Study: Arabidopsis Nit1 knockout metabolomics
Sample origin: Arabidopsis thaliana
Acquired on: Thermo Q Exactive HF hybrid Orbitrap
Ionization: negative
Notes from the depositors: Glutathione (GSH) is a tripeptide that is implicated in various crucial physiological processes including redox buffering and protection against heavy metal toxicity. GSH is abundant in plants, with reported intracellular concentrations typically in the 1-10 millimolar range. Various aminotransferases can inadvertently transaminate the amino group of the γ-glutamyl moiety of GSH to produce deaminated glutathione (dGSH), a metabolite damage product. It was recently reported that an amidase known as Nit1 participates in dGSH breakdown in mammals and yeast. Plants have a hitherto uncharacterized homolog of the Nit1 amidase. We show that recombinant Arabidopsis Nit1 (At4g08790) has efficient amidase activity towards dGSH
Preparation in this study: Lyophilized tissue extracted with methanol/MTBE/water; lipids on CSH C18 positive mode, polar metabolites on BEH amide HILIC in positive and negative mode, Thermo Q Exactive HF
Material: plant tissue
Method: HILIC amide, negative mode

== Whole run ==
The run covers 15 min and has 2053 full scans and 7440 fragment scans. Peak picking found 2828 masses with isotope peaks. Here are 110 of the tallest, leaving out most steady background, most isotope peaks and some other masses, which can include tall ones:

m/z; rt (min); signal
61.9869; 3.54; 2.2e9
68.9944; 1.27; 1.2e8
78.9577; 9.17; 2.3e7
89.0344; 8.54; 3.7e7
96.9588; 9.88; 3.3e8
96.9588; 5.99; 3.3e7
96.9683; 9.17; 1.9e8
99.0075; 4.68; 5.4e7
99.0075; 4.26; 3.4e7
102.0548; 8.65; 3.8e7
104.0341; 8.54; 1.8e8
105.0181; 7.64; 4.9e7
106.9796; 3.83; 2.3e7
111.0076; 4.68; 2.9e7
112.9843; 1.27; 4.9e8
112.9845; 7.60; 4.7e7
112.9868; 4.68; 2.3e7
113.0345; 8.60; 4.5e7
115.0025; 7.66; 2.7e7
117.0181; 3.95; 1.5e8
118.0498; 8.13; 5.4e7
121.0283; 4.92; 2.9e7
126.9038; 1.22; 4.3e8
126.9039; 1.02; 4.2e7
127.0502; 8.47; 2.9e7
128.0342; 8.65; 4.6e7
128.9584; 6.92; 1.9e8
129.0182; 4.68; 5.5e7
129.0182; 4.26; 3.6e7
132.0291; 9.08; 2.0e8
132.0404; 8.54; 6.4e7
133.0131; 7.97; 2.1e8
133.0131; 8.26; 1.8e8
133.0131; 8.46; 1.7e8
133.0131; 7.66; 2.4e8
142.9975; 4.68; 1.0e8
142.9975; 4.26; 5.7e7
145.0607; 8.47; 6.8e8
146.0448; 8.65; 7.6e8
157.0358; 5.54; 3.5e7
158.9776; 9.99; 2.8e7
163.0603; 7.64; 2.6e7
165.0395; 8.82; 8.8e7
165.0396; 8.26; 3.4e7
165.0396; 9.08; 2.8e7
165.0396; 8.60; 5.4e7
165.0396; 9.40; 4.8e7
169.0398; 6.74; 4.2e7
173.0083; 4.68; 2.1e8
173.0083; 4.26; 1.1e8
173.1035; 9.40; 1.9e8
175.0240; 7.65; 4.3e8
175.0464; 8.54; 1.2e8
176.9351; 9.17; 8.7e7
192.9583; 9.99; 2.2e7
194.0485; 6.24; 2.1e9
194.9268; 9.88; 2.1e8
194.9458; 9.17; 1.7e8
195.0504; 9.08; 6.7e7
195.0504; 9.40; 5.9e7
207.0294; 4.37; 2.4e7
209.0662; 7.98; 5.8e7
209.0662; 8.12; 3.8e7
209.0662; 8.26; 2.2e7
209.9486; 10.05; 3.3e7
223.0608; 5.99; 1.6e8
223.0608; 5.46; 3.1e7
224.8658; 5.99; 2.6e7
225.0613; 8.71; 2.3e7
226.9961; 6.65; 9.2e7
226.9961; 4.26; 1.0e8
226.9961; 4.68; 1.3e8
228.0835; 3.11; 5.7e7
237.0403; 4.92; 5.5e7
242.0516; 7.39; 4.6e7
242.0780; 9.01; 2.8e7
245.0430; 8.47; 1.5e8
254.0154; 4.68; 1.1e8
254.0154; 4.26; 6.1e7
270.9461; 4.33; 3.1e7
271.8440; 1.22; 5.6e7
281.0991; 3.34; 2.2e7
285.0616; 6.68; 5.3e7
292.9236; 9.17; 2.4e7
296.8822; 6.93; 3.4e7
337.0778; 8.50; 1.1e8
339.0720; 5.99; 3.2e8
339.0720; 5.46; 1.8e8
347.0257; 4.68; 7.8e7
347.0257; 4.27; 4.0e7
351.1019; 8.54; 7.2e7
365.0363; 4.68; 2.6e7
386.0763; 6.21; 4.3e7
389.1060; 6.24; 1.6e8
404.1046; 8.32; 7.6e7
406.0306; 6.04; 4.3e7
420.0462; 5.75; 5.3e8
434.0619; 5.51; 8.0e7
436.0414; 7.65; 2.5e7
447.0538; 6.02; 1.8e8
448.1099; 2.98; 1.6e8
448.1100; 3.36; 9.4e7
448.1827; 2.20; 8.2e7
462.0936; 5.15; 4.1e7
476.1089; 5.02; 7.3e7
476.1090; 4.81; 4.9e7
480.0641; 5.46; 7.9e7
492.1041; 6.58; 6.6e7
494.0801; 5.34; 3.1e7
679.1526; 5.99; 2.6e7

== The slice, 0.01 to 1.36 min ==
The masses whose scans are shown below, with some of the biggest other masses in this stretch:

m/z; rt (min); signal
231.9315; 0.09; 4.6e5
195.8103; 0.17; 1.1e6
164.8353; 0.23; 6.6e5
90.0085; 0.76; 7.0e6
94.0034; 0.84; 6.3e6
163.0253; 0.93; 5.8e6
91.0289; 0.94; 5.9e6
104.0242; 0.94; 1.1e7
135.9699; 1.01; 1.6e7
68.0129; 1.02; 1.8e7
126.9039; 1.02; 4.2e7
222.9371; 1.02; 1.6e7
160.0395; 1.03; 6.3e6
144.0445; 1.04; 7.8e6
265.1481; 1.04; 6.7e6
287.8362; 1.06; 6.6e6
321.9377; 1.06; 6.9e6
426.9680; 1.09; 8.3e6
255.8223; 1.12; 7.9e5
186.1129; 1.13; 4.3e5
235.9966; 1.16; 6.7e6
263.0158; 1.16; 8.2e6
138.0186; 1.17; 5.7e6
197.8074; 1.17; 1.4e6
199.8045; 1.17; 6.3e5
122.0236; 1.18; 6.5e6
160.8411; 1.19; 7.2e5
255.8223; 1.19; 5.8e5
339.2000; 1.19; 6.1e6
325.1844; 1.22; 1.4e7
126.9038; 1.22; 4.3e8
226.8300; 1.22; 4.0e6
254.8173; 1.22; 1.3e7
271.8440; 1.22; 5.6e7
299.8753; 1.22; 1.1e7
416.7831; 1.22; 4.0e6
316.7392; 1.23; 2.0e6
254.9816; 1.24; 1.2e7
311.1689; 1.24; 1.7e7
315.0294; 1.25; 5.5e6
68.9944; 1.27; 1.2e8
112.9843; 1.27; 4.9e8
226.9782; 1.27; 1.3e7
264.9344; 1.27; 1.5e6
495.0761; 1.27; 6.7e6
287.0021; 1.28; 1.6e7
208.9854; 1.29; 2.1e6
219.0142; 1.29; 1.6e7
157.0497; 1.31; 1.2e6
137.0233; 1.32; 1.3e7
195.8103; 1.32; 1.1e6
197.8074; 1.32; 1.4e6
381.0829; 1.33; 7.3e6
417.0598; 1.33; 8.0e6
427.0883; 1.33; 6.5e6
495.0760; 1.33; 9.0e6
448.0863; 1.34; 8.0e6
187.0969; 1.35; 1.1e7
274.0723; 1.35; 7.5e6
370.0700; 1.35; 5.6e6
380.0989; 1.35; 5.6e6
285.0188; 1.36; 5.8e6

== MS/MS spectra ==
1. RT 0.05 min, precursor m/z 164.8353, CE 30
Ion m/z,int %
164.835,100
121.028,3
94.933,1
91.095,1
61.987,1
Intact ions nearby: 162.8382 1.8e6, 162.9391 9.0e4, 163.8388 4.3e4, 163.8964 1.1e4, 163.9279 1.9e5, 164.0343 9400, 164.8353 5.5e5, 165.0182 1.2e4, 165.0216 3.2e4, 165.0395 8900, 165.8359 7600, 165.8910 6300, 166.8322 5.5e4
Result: Reads as inorganic or metal-containing ion. This scan alone may not settle the call. (p = 0.76)

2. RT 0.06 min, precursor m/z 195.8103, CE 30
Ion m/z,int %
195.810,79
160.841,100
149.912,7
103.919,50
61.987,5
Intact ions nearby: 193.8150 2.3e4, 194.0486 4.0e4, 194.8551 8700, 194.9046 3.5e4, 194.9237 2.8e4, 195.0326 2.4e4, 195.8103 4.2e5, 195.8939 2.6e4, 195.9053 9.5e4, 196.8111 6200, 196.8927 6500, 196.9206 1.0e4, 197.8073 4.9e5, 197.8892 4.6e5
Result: Reads as inorganic or metal-containing ion. This scan alone may not settle the call. (p = 0.78)

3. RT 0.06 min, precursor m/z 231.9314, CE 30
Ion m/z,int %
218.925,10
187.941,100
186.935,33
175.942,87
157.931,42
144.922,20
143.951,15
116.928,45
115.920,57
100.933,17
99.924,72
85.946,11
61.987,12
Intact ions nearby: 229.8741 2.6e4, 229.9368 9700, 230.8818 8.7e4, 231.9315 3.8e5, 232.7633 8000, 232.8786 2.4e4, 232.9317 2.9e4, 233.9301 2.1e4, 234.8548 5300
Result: Reads as inorganic or metal-containing ion. (p = 0.80)

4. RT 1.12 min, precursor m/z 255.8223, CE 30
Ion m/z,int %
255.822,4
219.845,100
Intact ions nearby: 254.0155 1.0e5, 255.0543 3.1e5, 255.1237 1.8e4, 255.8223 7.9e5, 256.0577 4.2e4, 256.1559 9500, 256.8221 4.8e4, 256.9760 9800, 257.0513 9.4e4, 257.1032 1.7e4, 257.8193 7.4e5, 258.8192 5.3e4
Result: Reads as inorganic or metal-containing ion. This scan alone may not settle the call. (p = 0.78)

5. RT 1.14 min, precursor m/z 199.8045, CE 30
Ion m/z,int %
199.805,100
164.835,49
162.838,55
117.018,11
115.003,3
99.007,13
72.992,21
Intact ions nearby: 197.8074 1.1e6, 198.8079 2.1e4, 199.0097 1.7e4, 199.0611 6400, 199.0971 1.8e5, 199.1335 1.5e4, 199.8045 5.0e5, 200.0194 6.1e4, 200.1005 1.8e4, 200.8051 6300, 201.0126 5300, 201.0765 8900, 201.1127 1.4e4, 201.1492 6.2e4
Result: Reads as inorganic or metal-containing ion. This scan alone may not settle the call. (p = 0.78)

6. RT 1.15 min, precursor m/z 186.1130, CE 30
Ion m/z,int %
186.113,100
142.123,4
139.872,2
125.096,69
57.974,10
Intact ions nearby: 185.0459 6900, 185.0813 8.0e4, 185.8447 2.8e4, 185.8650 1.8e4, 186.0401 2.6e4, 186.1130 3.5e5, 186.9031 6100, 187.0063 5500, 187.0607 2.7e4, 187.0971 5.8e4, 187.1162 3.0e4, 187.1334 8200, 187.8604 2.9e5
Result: Tentatively 9-amino-9-oxononanoic acid, NC(=O)CCCCCCCC(=O)O or a related isomer (C9H17NO3, [M-H]-). (p = 0.51).
Possible structures for C9H17NO3 [M-H]- (probability):
  9-amino-9-oxononanoic acid, NC(=O)CCCCCCCC(=O)O, p=0.36
  8-amino-2-methyl-8-oxooctanoic acid, CC(CCCCCC(N)=O)C(=O)O, p=0.04
  none of these, p=0.60
Assigned peaks:
  125.096 C8H13O-
  142.123 C8H16NO-
  186.113 precursor

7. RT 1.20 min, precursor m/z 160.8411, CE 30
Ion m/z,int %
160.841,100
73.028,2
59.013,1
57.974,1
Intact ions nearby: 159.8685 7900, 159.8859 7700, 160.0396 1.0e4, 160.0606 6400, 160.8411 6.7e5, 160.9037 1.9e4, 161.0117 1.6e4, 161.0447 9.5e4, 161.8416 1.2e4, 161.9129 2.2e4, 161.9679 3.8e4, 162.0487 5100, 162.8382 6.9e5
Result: Reads as inorganic or metal-containing ion. This scan alone may not settle the call. (p = 0.76)

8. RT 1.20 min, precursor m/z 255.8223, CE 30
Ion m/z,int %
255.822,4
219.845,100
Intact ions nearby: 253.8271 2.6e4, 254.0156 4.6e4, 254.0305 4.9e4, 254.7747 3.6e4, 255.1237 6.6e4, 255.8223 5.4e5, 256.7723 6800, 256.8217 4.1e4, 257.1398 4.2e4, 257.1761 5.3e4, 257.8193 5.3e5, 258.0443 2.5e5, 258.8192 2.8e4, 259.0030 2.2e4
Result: Reads as inorganic or metal-containing ion. This scan alone may not settle the call. (p = 0.78)

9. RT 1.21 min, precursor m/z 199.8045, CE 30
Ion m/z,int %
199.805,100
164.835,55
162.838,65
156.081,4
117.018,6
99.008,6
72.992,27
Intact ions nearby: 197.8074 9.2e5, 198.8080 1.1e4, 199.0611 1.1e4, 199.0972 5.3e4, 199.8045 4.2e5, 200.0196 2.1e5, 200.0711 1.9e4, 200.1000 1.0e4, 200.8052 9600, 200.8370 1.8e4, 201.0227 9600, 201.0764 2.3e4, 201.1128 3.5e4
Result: Reads as inorganic or metal-containing ion. (p = 0.80)

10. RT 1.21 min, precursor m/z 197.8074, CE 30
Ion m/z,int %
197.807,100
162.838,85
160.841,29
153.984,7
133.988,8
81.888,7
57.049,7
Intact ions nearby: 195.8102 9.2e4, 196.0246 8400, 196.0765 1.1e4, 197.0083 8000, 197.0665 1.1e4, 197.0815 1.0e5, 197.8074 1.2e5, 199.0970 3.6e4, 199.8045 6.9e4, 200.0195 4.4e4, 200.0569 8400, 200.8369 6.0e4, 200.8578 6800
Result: Reads as inorganic or metal-containing ion. This scan alone may not settle the call. (p = 0.78)

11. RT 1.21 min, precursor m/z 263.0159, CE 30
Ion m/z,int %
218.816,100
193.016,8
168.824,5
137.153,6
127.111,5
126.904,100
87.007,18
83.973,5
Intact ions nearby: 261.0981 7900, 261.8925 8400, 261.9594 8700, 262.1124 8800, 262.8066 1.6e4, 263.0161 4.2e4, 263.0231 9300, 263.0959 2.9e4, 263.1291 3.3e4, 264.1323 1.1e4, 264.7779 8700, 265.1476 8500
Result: Reads as inorganic or metal-containing ion. (p = 0.80) The spectrum may be mixed.

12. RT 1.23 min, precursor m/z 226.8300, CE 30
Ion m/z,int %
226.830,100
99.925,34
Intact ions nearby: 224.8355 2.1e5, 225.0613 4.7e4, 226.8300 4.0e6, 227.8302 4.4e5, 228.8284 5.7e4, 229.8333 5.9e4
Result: Reads as inorganic or metal-containing ion. This scan alone may not settle the call. (p = 0.78)

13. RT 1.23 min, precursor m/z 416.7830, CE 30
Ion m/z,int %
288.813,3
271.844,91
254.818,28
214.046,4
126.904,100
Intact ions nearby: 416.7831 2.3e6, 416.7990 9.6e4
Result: Reads as inorganic or metal-containing ion. (p = 0.80)

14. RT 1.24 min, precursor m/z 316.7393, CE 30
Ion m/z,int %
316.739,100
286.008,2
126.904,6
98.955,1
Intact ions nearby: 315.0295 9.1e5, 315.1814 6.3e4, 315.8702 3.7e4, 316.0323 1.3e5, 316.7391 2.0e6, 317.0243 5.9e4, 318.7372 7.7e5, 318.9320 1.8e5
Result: Reads as inorganic or metal-containing ion. This scan alone may not settle the call. (p = 0.78)

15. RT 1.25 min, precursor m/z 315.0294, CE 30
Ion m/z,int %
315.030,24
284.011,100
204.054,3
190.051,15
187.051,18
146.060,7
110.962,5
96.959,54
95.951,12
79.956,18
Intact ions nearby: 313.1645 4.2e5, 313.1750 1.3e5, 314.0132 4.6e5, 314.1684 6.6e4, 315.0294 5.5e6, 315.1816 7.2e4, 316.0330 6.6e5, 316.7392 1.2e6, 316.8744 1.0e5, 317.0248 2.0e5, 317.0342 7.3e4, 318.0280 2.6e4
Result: Tentative composition C11H11N2O7S-.

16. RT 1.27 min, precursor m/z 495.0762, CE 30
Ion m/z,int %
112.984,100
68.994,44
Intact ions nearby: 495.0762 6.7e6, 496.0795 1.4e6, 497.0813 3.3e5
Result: Likely formula C17H18O10 ([M+CF3COO]-, ion C19H18F3O12-). This ion alone may not settle the call. (p = 0.92).
Assigned peaks:
  68.994 CF3-
  112.984 C2F3O2-

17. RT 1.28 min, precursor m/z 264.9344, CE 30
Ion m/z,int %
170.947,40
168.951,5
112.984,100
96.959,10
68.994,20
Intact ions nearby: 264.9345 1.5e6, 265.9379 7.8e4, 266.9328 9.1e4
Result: Reads as inorganic or metal-containing ion. (p = 0.80)

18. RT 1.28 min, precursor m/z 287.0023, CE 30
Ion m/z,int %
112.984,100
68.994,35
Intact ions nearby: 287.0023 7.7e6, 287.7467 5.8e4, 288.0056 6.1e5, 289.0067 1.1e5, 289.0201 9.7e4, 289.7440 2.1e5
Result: Tentatively Dehydroascorbic acid, O=C1OC(C(O)CO)C(=O)C1=O (C6H6O6, [M+CF3COO]-). This ion alone may not settle the call. (p = 0.67).
Assigned peaks:
  68.994 CF3-
  112.984 C2F3O2-

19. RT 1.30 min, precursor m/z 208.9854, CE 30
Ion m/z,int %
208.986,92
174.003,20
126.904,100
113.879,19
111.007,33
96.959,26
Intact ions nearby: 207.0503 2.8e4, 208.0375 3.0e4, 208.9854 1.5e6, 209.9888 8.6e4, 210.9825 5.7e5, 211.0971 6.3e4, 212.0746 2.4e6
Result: Appears at about the same time as scan 18, and together they fit one molecule, C6H6O6, as [M+CF3COO]- there and [M+Cl]- here. Going by this scan only: Reads as inorganic or metal-containing ion. (p = 0.65)

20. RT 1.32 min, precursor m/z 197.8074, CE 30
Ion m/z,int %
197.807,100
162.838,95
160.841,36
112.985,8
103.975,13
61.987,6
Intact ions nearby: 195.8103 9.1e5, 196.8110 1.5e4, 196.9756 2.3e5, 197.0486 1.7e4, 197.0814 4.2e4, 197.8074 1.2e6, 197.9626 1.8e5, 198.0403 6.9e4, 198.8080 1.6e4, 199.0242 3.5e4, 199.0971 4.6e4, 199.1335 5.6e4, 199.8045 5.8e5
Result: Reads as inorganic or metal-containing ion. This scan alone may not settle the call. (p = 0.78)

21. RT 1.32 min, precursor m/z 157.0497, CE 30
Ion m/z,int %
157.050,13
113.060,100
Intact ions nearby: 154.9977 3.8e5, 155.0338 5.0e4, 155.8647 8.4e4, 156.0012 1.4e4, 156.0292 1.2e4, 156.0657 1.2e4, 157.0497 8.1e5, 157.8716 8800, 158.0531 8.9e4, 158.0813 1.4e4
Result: Tentative composition C7H9O4-. This ion alone may not settle the call. (p = 0.58).
Assigned peaks:
  113.060 C6H9O2-
  157.050 precursor

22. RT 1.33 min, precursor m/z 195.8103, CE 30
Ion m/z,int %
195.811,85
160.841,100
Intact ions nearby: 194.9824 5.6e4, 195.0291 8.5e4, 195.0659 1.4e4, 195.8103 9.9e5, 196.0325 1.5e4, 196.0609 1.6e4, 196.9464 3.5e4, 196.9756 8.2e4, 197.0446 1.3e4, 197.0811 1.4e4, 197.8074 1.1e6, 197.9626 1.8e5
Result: Reads as inorganic or metal-containing ion. This scan alone may not settle the call. (p = 0.78)

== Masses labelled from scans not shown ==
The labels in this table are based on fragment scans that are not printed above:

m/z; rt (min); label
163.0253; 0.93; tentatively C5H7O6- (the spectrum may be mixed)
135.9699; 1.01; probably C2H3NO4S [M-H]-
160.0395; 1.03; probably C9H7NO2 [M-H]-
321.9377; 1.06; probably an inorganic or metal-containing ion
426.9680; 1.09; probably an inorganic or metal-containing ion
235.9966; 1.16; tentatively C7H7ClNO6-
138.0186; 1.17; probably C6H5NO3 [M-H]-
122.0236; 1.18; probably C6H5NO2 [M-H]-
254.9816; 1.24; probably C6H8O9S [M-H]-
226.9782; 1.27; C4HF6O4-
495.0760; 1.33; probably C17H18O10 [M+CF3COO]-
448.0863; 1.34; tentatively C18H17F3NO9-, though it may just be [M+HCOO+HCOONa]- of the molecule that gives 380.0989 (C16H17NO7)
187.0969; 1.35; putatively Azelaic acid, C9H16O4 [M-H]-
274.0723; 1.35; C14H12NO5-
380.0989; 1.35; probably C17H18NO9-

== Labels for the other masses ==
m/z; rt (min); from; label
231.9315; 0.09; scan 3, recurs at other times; probably an inorganic or metal-containing ion (perhaps background, or a peak's tail)
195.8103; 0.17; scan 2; probably an inorganic or metal-containing ion
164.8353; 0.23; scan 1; probably an inorganic or metal-containing ion
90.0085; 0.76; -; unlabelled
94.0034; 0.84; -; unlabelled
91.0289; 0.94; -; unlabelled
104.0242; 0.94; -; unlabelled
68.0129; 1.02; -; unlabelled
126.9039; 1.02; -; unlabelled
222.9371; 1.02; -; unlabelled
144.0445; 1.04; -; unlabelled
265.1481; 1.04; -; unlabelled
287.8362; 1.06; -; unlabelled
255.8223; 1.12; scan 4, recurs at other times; probably an inorganic or metal-containing ion (perhaps background, or a peak's tail)
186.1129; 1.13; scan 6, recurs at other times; tentatively 9-amino-9-oxononanoic acid or an isomer, C9H17NO3 [M-H]- (perhaps background, or a peak's tail)
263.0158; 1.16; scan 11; probably an inorganic or metal-containing ion
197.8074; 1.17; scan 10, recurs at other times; probably an inorganic or metal-containing ion (perhaps background, or a peak's tail)
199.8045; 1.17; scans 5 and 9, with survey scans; probably an isotope peak of 197.8074
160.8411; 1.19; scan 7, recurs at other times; probably an inorganic or metal-containing ion (perhaps background, or a peak's tail)
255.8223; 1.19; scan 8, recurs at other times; probably an inorganic or metal-containing ion (perhaps background, or a peak's tail)
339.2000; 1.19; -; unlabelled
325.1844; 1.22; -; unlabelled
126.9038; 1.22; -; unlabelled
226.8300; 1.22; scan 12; probably an inorganic or metal-containing ion
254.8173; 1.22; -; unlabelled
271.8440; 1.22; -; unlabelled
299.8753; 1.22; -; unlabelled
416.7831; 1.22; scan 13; probably an inorganic or metal-containing ion
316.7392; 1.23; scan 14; probably an inorganic or metal-containing ion
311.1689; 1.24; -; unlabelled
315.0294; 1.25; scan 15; tentatively C11H11N2O7S-
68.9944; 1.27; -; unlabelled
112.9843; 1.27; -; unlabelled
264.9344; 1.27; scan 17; probably an inorganic or metal-containing ion
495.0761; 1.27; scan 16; probably C17H18O10 [M+CF3COO]-
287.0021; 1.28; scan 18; tentatively Dehydroascorbic acid, C6H6O6 [M+CF3COO]-
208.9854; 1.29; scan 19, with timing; probably [M+Cl]- of the molecule that gives 287.0021 (tentatively Dehydroascorbic acid)
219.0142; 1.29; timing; probably [M+HCOO]- of the molecule that gives 287.0021 (tentatively Dehydroascorbic acid)
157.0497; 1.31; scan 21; tentatively C7H9O4-
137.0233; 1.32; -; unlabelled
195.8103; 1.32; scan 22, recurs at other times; probably an inorganic or metal-containing ion (perhaps background, or a peak's tail)
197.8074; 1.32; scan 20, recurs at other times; probably an inorganic or metal-containing ion (perhaps background, or a peak's tail)
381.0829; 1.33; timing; probably [M-H]- of the molecule that gives 495.0760 (C17H18O10)
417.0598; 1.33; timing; probably [M+Cl]- of the molecule that gives 495.0760 (C17H18O10)
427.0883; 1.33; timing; probably [M+HCOO]- of the molecule that gives 495.0760 (C17H18O10)
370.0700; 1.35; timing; probably [M+Cl]- of the molecule that gives 380.0989 (C16H17NO7)
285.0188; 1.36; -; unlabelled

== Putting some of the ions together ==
- At 1.28 min, 3 masses probably come from one molecule, tentatively Dehydroascorbic acid (C6H6O6): 287.0021 [M+CF3COO]-, 219.0142 [M+HCOO]- and 208.9854 [M+Cl]-.
- At 1.33 min, 4 masses probably come from one molecule, C17H18O10: 495.0760 [M+CF3COO]-, 381.0829 [M-H]-, 427.0883 [M+HCOO]- and 417.0598 [M+Cl]-.
- At 1.35 min, 2 masses probably come from one molecule, C16H17NO7: 380.0989 [M+HCOO]- and 370.0700 [M+Cl]-.